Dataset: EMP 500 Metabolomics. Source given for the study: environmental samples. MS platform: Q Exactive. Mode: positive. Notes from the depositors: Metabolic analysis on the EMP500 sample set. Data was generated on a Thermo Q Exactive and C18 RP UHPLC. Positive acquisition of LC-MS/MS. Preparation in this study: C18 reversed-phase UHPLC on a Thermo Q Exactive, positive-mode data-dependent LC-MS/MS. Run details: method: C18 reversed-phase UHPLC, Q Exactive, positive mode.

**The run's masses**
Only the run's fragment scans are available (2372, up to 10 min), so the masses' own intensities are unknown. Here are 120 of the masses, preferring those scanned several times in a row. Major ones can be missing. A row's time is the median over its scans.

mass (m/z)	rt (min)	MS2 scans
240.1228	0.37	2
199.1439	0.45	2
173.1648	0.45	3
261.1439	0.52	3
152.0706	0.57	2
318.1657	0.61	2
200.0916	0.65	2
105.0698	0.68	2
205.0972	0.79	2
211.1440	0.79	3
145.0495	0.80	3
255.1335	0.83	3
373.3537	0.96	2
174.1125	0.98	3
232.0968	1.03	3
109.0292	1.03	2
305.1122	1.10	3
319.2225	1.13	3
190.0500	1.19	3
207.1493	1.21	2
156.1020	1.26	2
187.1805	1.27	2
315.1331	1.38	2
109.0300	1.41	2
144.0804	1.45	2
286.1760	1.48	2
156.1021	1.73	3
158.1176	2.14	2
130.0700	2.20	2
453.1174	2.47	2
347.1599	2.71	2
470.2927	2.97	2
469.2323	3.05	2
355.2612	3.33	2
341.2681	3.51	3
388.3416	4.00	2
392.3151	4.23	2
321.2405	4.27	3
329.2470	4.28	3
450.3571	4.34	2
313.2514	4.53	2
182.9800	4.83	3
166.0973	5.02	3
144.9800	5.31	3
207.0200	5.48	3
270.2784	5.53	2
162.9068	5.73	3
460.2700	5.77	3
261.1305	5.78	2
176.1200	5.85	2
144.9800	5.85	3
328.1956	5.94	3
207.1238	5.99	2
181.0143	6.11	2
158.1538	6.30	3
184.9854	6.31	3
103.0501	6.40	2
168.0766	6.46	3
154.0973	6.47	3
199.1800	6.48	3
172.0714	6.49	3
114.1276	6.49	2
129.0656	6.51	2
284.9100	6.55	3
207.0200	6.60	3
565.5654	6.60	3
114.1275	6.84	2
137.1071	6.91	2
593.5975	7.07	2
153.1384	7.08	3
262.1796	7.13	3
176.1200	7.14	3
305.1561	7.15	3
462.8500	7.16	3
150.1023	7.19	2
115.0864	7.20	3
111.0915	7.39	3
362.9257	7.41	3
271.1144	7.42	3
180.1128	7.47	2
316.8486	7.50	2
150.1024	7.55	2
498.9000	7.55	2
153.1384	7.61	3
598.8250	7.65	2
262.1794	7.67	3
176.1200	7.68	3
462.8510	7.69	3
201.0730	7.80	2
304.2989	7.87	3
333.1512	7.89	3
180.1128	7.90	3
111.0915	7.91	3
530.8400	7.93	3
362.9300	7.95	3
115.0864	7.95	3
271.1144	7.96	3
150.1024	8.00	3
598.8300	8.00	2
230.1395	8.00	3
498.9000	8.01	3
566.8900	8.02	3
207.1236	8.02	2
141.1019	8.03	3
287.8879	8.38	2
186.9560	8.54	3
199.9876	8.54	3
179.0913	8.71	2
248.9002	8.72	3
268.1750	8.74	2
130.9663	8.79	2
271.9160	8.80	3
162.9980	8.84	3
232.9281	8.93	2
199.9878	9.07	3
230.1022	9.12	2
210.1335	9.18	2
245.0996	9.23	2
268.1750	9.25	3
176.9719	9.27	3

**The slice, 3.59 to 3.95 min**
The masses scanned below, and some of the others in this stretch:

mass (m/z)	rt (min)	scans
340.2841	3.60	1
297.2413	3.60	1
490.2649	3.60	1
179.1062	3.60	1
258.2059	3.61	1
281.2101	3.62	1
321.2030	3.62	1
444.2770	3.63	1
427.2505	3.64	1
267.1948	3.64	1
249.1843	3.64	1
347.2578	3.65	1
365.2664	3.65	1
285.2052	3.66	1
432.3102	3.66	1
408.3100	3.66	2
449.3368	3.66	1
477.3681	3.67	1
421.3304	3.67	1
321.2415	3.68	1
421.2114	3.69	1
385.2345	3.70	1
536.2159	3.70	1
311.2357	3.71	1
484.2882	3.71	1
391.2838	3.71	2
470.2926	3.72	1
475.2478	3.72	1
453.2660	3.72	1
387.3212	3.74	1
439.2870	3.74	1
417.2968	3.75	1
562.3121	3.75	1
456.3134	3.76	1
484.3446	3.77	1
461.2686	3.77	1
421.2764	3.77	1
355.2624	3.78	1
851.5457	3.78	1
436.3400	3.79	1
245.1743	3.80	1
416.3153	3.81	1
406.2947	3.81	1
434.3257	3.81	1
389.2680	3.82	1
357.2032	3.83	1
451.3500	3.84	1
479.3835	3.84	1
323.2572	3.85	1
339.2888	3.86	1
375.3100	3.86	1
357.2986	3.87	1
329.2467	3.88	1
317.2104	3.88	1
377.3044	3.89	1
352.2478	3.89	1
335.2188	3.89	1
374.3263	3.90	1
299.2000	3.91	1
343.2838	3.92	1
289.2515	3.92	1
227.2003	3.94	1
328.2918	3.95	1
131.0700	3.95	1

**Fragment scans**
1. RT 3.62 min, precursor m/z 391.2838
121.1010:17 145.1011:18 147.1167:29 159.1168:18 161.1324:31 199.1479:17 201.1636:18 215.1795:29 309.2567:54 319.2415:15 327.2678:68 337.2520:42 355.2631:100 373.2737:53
C24H38O4, seen as [M+H]+. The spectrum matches 12-Ketolithocholic acid, CC(CCC(=O)O)C1CCC2C3CCC4CC(O)CCC4(C)C3CC(=O)C12C (MSI level 2). (Steroids and steroid derivatives).
Peaks:
  373.2737 C24H37O3+ loss of H2O
  355.2631 C24H35O2+ loss of 2 H2O
  337.2520 C24H33O+ loss of 3 H2O
  327.2678 C23H35O+ loss of CH2O2 + H2O
  319.2415 C24H31+
  309.2567 C23H33+
  215.1795 C16H23+
  201.1636 C15H21+
  199.1479 C15H19+
  161.1324 C12H17+
  159.1168 C12H15+
  147.1167 C11H15+
  145.1011 C11H13+
  121.1010 C9H13+

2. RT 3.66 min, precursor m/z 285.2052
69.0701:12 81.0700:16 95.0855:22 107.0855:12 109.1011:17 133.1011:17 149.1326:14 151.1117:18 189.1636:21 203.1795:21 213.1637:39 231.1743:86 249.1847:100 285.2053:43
The ion is C16H29O4+. (p = 1.00).
Peaks:
  285.2053 C16H29O4+ (precursor)
  249.1847 C16H25O2+ loss of 2 H2O
  231.1743 C16H23O+ loss of 3 H2O
  213.1637 C16H21+
  203.1795 C15H23+
  189.1636 C14H21+
  151.1117 C10H15O+
  149.1326 C11H17+
  133.1011 C10H13+
  109.1011 C8H13+
  107.0855 C8H11+
  95.0855 C7H11+
  81.0700 C6H9+
  69.0701 C5H9+

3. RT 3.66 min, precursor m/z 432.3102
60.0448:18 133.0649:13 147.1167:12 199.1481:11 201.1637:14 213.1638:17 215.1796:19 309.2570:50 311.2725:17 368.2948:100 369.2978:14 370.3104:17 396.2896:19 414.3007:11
The ion is C26H42NO4+. (p = 0.99). Class: Steroids and steroid derivatives.
Peaks:
  414.3007 C26H40NO3+ loss of H2O
  396.2896 C26H38NO2+ loss of 2 H2O
  370.3104 C25H40NO+ loss of CH2O3
  368.2948 C25H38NO+ loss of CH2O2 + H2O
  311.2725 C23H35+
  309.2570 C23H33+
  215.1796 C16H23+
  213.1638 C16H21+
  201.1637 C15H21+
  199.1481 C15H19+
  147.1167 C11H15+
  133.0649 C9H9O+
  60.0448 C2H6NO+

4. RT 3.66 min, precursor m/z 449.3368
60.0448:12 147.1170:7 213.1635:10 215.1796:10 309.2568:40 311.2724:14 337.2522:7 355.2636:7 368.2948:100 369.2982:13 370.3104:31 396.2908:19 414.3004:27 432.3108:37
The ion is C26H45N2O4+. (p = 0.94).
Peaks:
  432.3108 C26H42NO4+ loss of NH3
  414.3004 C26H40NO3+ loss of H2O + NH3
  396.2908 C26H38NO2+ loss of 2 H2O + NH3
  370.3104 C25H40NO+ loss of CH5NO3
  368.2948 C25H38NO+
  355.2636 C24H35O2+
  337.2522 C24H33O+
  311.2724 C23H35+
  309.2568 C23H33+
  215.1796 C16H23+
  213.1635 C16H21+
  147.1170 C11H15+
  60.0448 C2H6NO+

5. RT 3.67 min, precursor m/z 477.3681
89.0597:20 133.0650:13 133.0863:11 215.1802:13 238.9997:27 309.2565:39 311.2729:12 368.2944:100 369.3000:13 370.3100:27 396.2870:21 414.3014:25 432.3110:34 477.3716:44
Neutral losses: C2H7N to 432.3110. Low-mass fragments fit 133.0863 C6H13O3+, 89.0597 C4H9O2+.

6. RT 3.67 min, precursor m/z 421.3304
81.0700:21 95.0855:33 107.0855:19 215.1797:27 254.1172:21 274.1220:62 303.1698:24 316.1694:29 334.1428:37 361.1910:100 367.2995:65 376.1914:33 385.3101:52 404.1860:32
The ion is C26H45O4+.

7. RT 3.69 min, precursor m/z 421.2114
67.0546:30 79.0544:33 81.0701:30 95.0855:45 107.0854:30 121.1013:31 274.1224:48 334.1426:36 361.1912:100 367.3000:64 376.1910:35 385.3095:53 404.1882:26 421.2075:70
Neutral losses: CH3NO to 376.1910, C2H4O2 to 361.1912. Low-mass fragments fit 121.1013 C9H13+, 107.0854 C8H11+, 95.0855 C7H11+, 81.0701 C6H9+, 79.0544 C6H7+, 67.0546 C5H7+.

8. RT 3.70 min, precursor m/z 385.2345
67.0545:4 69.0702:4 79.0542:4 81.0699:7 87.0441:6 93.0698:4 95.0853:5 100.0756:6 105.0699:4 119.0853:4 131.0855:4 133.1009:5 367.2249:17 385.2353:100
C22H34NaO4+; most likely C22H34O4 as [M+Na]+. No structure assigned. (p = 0.91).
Peaks:
  385.2353 C22H34NaO4+ (precursor)
  367.2249 C22H32NaO3+ loss of H2O
  133.1009 C10H13+
  131.0855 C10H11+
  119.0853 C9H11+
  105.0699 C8H9+
  95.0853 C7H11+
  93.0698 C7H9+
  87.0441 C4H7O2+
  81.0699 C6H9+
  79.0542 C6H7+
  69.0702 C5H9+
  67.0545 C5H7+

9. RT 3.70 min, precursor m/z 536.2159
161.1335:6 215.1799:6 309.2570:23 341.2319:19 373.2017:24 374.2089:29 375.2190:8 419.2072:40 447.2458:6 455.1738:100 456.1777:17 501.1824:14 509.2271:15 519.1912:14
Neutral losses: NH3 to 519.1912.

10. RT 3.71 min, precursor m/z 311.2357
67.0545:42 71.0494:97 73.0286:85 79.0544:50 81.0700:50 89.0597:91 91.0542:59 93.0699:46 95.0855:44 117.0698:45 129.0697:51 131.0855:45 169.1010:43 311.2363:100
Tentative composition C22H31O+. A better scan would help confirm this. (p = 0.81).
Peaks:
  311.2363 C22H31O+ (precursor)
  169.1010 C13H13+
  131.0855 C10H11+
  129.0697 C10H9+
  117.0698 C9H9+
  95.0855 C7H11+
  93.0699 C7H9+
  91.0542 C7H7+
  81.0700 C6H9+
  79.0544 C6H7+
  71.0494 C4H7O+
  67.0545 C5H7+

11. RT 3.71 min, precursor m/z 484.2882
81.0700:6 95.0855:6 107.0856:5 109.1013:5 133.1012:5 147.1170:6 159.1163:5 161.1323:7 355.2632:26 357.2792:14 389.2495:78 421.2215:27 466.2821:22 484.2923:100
Formula candidates: C29H42NO3S+ 0.10. Low-mass fragments fit 161.1323 C12H17+, 159.1163 C12H15+, 147.1170 C11H15+, 133.1012 C10H13+, 109.1013 C8H13+, 107.0856 C8H11+, 95.0855 C7H11+, 81.0700 C6H9+.

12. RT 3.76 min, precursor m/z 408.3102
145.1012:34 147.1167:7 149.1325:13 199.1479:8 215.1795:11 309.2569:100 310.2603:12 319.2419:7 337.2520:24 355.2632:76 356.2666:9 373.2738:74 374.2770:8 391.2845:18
Formula C24H38O4, ion [M+NH4]+. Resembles 12-Ketolithocholic acid (C1(C(C)CCC(=O)O)CCC2C3CCC4CC(O)CCC4(C)C3CC(=O)C12C) but not peak for peak; possibly an isomer. Belongs to Lipids and lipid-like molecules / Steroids and steroid derivatives.
Peaks:
  391.2845 C24H39O4+ loss of NH3
  373.2738 C24H37O3+ loss of H2O + NH3
  355.2632 C24H35O2+ loss of 2 H2O + NH3
  337.2520 C24H33O+
  309.2569 C23H33+
  215.1795 C16H23+
  199.1479 C15H19+
  149.1325 C11H17+
  147.1167 C11H15+
  145.1012 C11H13+

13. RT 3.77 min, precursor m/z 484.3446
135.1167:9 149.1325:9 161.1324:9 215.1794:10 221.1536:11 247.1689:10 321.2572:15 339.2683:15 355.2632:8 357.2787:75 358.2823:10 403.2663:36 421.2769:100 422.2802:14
C27H50NO4S+; most likely C27H46O4S as [M+NH4]+. No structure assigned. (p = 0.85).
Peaks:
  421.2769 C25H41O3S+
  403.2663 C25H39O2S+
  357.2787 C24H37O2+
  355.2632 C24H35O2+
  339.2683 C24H35O+
  321.2572 C24H33+
  247.1689 C16H23O2+
  221.1536 C14H21O2+
  215.1794 C16H23+
  161.1324 C12H17+
  149.1325 C11H17+
  135.1167 C10H15+

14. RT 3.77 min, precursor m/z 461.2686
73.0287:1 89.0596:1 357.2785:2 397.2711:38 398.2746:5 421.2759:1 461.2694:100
C25H42NaO4S+; most likely C25H42O4S as [M+Na]+. No structure assigned. Another ion of the same compound would help confirm this. (p = 0.72).
Peaks:
  461.2694 C25H42NaO4S+ (precursor)
  397.2711 C24H38NaO3+ loss of CH4OS

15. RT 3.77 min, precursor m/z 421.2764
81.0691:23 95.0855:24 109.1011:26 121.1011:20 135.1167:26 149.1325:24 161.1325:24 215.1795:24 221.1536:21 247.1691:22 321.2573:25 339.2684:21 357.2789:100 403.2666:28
Formula candidates: C25H41O3S+ 0.63. Assuming C25H41O3S+: assigned product ions: 403.2666 C25H39O2S+, 357.2789 C24H37O2+, 339.2684 C24H35O+, 321.2573 C24H33+, 247.1691 C16H23O2+, 221.1536 C14H21O2+, 215.1795 C16H23+, 161.1325 C12H17+, 149.1325 C11H17+, 135.1167 C10H15+, 121.1011 C9H13+, 109.1011 C8H13+, 95.0855 C7H11+, 81.0691 C6H9+. Neutral losses: H2O to 403.2666.

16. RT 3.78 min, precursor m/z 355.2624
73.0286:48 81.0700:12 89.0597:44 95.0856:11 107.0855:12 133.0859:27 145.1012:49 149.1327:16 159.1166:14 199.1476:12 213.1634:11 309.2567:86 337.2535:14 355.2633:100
The ion is C24H35O2+. (p = 1.00). Class: Steroids and steroid derivatives.
Structure candidates, most likely first:
  Apocholic acid, CC(CCC(=O)O)C1CCC2=C3CCC4CC(O)CCC4(C)C3CC(O)C21C as [M+H-2H2O]+, p=0.13
  CC(C=CC(=O)O)C1CCC2C3CCC4CCCCC4(C)C3CC(=O)C12C as [M+H-H2O]+, p=0.04
  none of these, p=0.83
Peaks:
  355.2633 C24H35O2+ (precursor)
  337.2535 C24H33O+ loss of H2O
  309.2567 C23H33+ loss of CH2O2
  213.1634 C16H21+
  199.1476 C15H19+
  159.1166 C12H15+
  149.1327 C11H17+
  145.1012 C11H13+
  107.0855 C8H11+
  95.0856 C7H11+
  81.0700 C6H9+
  73.0286 C3H5O2+

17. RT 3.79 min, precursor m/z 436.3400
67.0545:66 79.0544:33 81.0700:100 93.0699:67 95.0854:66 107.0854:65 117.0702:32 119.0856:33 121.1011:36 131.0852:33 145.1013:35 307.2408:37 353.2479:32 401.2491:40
Tentative composition C26H46NO4+. (p = 0.66).
Peaks:
  307.2408 C23H31+
  145.1013 C11H13+
  131.0852 C10H11+
  121.1011 C9H13+
  119.0856 C9H11+
  117.0702 C9H9+
  107.0854 C8H11+
  95.0854 C7H11+
  93.0699 C7H9+
  81.0700 C6H9+
  79.0544 C6H7+
  67.0545 C5H7+

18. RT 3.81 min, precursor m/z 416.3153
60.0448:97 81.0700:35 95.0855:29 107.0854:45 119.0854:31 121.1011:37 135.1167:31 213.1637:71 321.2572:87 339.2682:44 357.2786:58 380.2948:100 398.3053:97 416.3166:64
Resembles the [M+H-H2O]+ spectrum of Val-HDCA (CC(C)C(NC(=O)CCC(C)C1CCC2C3CC(O)C4CC(O)CCC4(C)C3CCC12C)C(=O)O, m/z 474.3578); the precursor differs by -C3H6O. That gives C26H42NO3+. The formula is firmer than the structure.
Peaks:
  416.3166 C26H42NO3+ (precursor)
  398.3053 C26H40NO2+ loss of H2O
  339.2682 C24H35O+ loss of C2H7NO2
  321.2572 C24H33+
  213.1637 C16H21+
  135.1167 C10H15+
  121.1011 C9H13+
  119.0854 C9H11+
  107.0854 C8H11+
  95.0855 C7H11+
  81.0700 C6H9+
  60.0448 C2H6NO+

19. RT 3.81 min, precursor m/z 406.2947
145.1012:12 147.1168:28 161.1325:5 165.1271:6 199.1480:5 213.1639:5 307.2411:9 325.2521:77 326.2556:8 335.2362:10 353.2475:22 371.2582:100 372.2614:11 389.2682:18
The ion is C24H40NO4+. (p = 1.00).
Peaks:
  389.2682 C24H37O4+ loss of NH3
  371.2582 C24H35O3+ loss of H2O + NH3
  353.2475 C24H33O2+ loss of 2 H2O + NH3
  335.2362 C24H31O+
  325.2521 C23H33O+
  307.2411 C23H31+
  213.1639 C16H21+
  199.1480 C15H19+
  165.1271 C11H17O+
  161.1325 C12H17+
  147.1168 C11H15+
  145.1012 C11H13+

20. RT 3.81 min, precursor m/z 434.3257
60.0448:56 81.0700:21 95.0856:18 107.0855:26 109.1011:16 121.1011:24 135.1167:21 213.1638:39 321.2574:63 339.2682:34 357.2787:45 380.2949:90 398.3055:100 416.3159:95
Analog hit: Ser-DCA | CC(CCC(=O)NC(CO)C(=O)O)C1CCC2C3CCC4CC(O)CCC4(C)C3CC(O)C12C | [M+H]+ | delta -46.0055 | -CH2O2. That gives C26H43NO4 ([M+H]+). The formula is firmer than the structure.
Peaks:
  416.3159 C26H42NO3+ loss of H2O
  398.3055 C26H40NO2+ loss of 2 H2O
  380.2949 C26H38NO+ loss of 3 H2O
  339.2682 C24H35O+
  321.2574 C24H33+
  213.1638 C16H21+
  135.1167 C10H15+
  121.1011 C9H13+
  109.1011 C8H13+
  107.0855 C8H11+
  95.0856 C7H11+
  81.0700 C6H9+
  60.0448 C2H6NO+

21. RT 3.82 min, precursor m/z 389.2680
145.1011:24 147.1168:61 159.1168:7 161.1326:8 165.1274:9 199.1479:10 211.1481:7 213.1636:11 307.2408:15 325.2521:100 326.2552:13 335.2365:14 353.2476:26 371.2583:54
The ion is C24H37O4+. (p = 1.00). Class: Steroids and steroid derivatives.
Peaks:
  371.2583 C24H35O3+ loss of H2O
  353.2476 C24H33O2+ loss of 2 H2O
  335.2365 C24H31O+ loss of 3 H2O
  325.2521 C23H33O+ loss of CH2O2 + H2O
  307.2408 C23H31+
  213.1636 C16H21+
  211.1481 C16H19+
  199.1479 C15H19+
  165.1274 C11H17O+
  161.1326 C12H17+
  159.1168 C12H15+
  147.1168 C11H15+
  145.1011 C11H13+

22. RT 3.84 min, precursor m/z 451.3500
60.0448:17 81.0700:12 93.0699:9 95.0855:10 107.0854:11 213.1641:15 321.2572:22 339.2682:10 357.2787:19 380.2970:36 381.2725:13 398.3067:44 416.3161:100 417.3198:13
Appears at about the same time as scan 20, and together they fit one molecule, C26H43NO4, as [M+H]+ there and [M+NH4]+ here. So this ion is probably C26H47N2O4+.
Peaks:
  416.3161 C26H42NO3+ loss of H2O + NH3
  398.3067 C26H40NO2+ loss of 2 H2O + NH3
  381.2725 C21H37N2O4+ loss of C5H10
  380.2970 C26H38NO+
  357.2787 C24H37O2+
  339.2682 C24H35O+
  321.2572 C24H33+
  213.1641 C16H21+
  107.0854 C8H11+
  95.0855 C7H11+
  93.0699 C7H9+
  81.0700 C6H9+
  60.0448 C2H6NO+

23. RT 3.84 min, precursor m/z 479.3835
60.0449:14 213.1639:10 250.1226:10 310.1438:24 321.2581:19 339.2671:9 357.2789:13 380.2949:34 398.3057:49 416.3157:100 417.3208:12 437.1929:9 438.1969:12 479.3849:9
Tentative composition C28H51N2O4+. (p = 0.70).
Peaks:
  479.3849 C28H51N2O4+ (precursor)
  416.3157 C26H42NO3+
  398.3057 C26H40NO2+
  380.2949 C26H38NO+
  213.1639 C16H21+
  60.0449 C2H6NO+

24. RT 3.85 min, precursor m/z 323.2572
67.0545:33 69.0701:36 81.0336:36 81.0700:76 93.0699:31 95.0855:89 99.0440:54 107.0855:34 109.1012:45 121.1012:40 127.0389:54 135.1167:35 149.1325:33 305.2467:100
C20H35O3+; most likely C20H34O3 as [M+H]+. No structure assigned. (p = 0.81).
Structure candidates for C20H34O3 [M+H]+, most likely first:
  CCCc1oc(CCCCCCCCCCC(=O)O)c(C)c1C, p=0.19
  CCCCCc1oc(CCCCCCCCC(=O)O)c(C)c1C, p=0.10
  none of these, p=0.71
Peaks:
  305.2467 C20H33O2+ loss of H2O
  149.1325 C11H17+
  135.1167 C10H15+
  127.0389 C6H7O3+
  121.1012 C9H13+
  109.1012 C8H13+
  107.0855 C8H11+
  99.0440 C5H7O2+
  95.0855 C7H11+
  93.0699 C7H9+
  81.0700 C6H9+
  81.0336 C5H5O+
  69.0701 C5H9+
  67.0545 C5H7+

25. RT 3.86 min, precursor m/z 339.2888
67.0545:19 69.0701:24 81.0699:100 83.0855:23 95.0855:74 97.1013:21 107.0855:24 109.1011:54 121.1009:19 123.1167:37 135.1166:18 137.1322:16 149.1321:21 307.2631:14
The ion is C21H39O3+. (p = 1.00). Class: Glycerolipids.
Peaks:
  307.2631 C20H35O2+ loss of CH4O
  149.1321 C11H17+
  137.1322 C10H17+
  135.1166 C10H15+
  123.1167 C9H15+
  121.1009 C9H13+
  109.1011 C8H13+
  107.0855 C8H11+
  97.1013 C7H13+
  95.0855 C7H11+
  83.0855 C6H11+
  81.0699 C6H9+
  69.0701 C5H9+
  67.0545 C5H7+

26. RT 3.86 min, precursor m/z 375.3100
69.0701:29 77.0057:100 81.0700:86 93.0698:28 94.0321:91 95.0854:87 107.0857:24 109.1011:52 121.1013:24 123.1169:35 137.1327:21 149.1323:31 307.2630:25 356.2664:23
C21H43O5+; most likely C21H42O5 as [M+H]+. No structure assigned. (p = 0.92).
Peaks:
  307.2630 C20H35O2+
  149.1323 C11H17+
  137.1327 C10H17+
  123.1169 C9H15+
  121.1013 C9H13+
  109.1011 C8H13+
  107.0857 C8H11+
  95.0854 C7H11+
  93.0698 C7H9+
  81.0700 C6H9+
  69.0701 C5H9+

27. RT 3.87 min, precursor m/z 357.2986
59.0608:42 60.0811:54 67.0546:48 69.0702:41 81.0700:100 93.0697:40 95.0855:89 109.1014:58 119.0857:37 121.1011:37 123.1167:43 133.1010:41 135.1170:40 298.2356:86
C21H41O4+; most likely C21H40O4 as [M+H]+. No structure assigned. (p = 0.87).
Peaks:
  135.1170 C10H15+
  133.1010 C10H13+
  123.1167 C9H15+
  121.1011 C9H13+
  119.0857 C9H11+
  109.1014 C8H13+
  95.0855 C7H11+
  93.0697 C7H9+
  81.0700 C6H9+
  69.0702 C5H9+
  67.0546 C5H7+

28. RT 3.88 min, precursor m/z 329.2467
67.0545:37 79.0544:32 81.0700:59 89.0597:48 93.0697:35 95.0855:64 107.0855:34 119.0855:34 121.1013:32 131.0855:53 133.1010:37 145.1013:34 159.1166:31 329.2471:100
The ion is C22H33O2+. (p = 1.00).
Peaks:
  329.2471 C22H33O2+ (precursor)
  159.1166 C12H15+
  145.1013 C11H13+
  133.1010 C10H13+
  131.0855 C10H11+
  121.1013 C9H13+
  119.0855 C9H11+
  107.0855 C8H11+
  95.0855 C7H11+
  93.0697 C7H9+
  81.0700 C6H9+
  79.0544 C6H7+
  67.0545 C5H7+

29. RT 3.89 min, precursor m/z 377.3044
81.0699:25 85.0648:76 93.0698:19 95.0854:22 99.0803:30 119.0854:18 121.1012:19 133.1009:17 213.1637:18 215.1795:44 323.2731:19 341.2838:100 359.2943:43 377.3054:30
The ion is C24H41O3+. (p = 1.00). Class: Steroids and steroid derivatives.
Peaks:
  377.3054 C24H41O3+ (precursor)
  359.2943 C24H39O2+ loss of H2O
  341.2838 C24H37O+ loss of 2 H2O
  323.2731 C24H35+ loss of 3 H2O
  215.1795 C16H23+
  133.1009 C10H13+
  121.1012 C9H13+
  119.0854 C9H11+
  99.0803 C6H11O+
  95.0854 C7H11+
  93.0698 C7H9+
  85.0648 C5H9O+
  81.0699 C6H9+

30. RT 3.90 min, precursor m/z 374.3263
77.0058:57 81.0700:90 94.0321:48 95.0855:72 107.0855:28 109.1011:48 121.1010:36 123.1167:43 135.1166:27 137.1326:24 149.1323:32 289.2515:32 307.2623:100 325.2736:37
Appears at about the same time as scan 27, and the two masses fit one molecule, C21H40O4, as [M+H]+ there and [M+NH4]+ here. That would make the ion C21H44NO4+.
Peaks:
  325.2736 C20H37O3+
  307.2623 C20H35O2+
  289.2515 C20H33O+
  149.1323 C11H17+
  137.1326 C10H17+
  135.1166 C10H15+
  123.1167 C9H15+
  121.1010 C9H13+
  109.1011 C8H13+
  107.0855 C8H11+
  95.0855 C7H11+
  81.0700 C6H9+

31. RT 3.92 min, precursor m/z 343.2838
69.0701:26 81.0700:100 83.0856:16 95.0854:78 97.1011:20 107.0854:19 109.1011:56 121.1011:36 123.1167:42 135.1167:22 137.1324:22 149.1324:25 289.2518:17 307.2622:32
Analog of FA 20:2; mass difference +34.0055, +H2O2. Likely C20H38O4, observed as [M+H]+. Reads as two hydroxyls across a double bond. Treat the relationship as a lead only.
Peaks:
  307.2622 C20H35O2+ loss of 2 H2O
  149.1324 C11H17+
  137.1324 C10H17+
  135.1167 C10H15+
  123.1167 C9H15+
  121.1011 C9H13+
  109.1011 C8H13+
  107.0854 C8H11+
  97.1011 C7H13+
  95.0854 C7H11+
  83.0856 C6H11+
  81.0700 C6H9+

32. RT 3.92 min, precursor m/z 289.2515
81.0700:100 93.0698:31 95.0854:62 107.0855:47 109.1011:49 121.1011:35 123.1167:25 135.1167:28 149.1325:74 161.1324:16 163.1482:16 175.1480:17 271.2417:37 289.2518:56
The ion is C20H33O+. (p = 1.00).
Peaks:
  289.2518 C20H33O+ (precursor)
  271.2417 C20H31+ loss of H2O
  175.1480 C13H19+
  163.1482 C12H19+
  161.1324 C12H17+
  149.1325 C11H17+
  135.1167 C10H15+
  123.1167 C9H15+
  121.1011 C9H13+
  109.1011 C8H13+
  107.0855 C8H11+
  95.0854 C7H11+
  93.0698 C7H9+
  81.0700 C6H9+

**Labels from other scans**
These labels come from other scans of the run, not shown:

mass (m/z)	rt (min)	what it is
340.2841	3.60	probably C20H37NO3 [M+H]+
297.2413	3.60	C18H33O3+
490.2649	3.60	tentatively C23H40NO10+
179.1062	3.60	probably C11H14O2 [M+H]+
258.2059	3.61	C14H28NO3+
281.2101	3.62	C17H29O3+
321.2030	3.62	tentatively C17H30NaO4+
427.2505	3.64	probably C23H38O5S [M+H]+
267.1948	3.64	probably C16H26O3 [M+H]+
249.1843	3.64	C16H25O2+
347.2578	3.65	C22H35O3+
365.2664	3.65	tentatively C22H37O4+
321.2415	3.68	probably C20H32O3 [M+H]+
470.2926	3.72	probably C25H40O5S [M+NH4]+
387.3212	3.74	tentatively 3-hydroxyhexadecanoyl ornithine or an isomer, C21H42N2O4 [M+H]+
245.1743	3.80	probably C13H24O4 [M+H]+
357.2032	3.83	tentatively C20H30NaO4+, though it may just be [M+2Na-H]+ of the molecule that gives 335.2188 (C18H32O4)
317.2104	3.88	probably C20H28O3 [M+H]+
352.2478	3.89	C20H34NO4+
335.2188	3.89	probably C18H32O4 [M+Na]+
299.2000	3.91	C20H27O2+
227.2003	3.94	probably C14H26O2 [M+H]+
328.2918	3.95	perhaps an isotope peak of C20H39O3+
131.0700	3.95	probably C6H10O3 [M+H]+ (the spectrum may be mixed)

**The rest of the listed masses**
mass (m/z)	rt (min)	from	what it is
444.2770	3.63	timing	probably [M+NH4]+ of the molecule that gives 427.2505 (C23H38O5S)
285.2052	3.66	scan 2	C16H29O4+
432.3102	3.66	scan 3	C26H42NO4+
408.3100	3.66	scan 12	tentatively 12-Ketolithocholic acid or an isomer, C24H38O4 [M+NH4]+
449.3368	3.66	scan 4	C26H45N2O4+
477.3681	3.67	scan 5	unknown
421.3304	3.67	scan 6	probably C26H45O4+
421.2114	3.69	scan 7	unknown
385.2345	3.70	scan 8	probably C22H34O4 [M+Na]+
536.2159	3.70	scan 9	unknown
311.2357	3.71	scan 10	tentatively C22H31O+
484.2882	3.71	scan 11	unknown
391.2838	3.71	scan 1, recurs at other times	putatively 12-Ketolithocholic acid, C24H38O4 [M+H]+ (perhaps background, or a peak's tail)
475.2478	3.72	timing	probably [M+Na]+ of the molecule that gives 470.2926 (C25H40O5S)
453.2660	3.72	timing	probably [M+H]+ of the molecule that gives 470.2926 (C25H40O5S)
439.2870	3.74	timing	probably [M+H]+ of the molecule that gives 461.2686 (C25H42O4S)
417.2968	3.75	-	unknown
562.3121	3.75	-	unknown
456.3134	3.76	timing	probably [M+NH4]+ of the molecule that gives 461.2686 (C25H42O4S)
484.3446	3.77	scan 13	probably C27H46O4S [M+NH4]+
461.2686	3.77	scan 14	probably C25H42O4S [M+Na]+
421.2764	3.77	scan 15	unknown
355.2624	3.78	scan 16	C24H35O2+
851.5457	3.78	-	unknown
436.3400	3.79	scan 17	tentatively C26H46NO4+
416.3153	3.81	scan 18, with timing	probably [M+H-H2O]+ of the molecule that gives 434.3257 (C26H43NO4)
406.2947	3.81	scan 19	C24H40NO4+
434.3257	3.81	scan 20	probably C26H43NO4 [M+H]+
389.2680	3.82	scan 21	C24H37O4+
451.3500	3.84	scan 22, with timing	probably [M+NH4]+ of the molecule that gives 434.3257 (C26H43NO4)
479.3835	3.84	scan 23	tentatively C28H51N2O4+
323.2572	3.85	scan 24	probably C20H34O3 [M+H]+
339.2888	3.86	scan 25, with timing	probably [M+H-H2O]+ of the molecule that gives 374.3263 (C21H40O4)
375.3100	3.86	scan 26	probably C21H42O5 [M+H]+
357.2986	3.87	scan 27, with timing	probably [M+H]+ of the molecule that gives 374.3263 (C21H40O4)
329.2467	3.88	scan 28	C22H33O2+
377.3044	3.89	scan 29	C24H41O3+
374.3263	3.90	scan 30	probably C21H40O4 [M+NH4]+
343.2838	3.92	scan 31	probably C20H38O4 [M+H]+
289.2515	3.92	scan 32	C20H33O+

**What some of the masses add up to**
- At 3.64 min, 2 masses probably come from one molecule, C23H38O5S: 427.2505 [M+H]+ and 444.2770 [M+NH4]+.
- At 3.72 min, 3 masses probably come from one molecule, C25H40O5S: 470.2926 [M+NH4]+, 453.2660 [M+H]+ and 475.2478 [M+Na]+.
- At 3.77 min, 3 masses probably come from one molecule, C25H42O4S: 461.2686 [M+Na]+, 439.2870 [M+H]+ and 456.3134 [M+NH4]+.
- At 3.81 min, 3 masses probably come from one molecule, C26H43NO4: 434.3257 [M+H]+, 451.3500 [M+NH4]+ and 416.3153 [M+H-H2O]+.
- At 3.90 min, 3 masses probably come from one molecule, C21H40O4: 374.3263 [M+NH4]+, 357.2986 [M+H]+ and 339.2888 [M+H-H2O]+.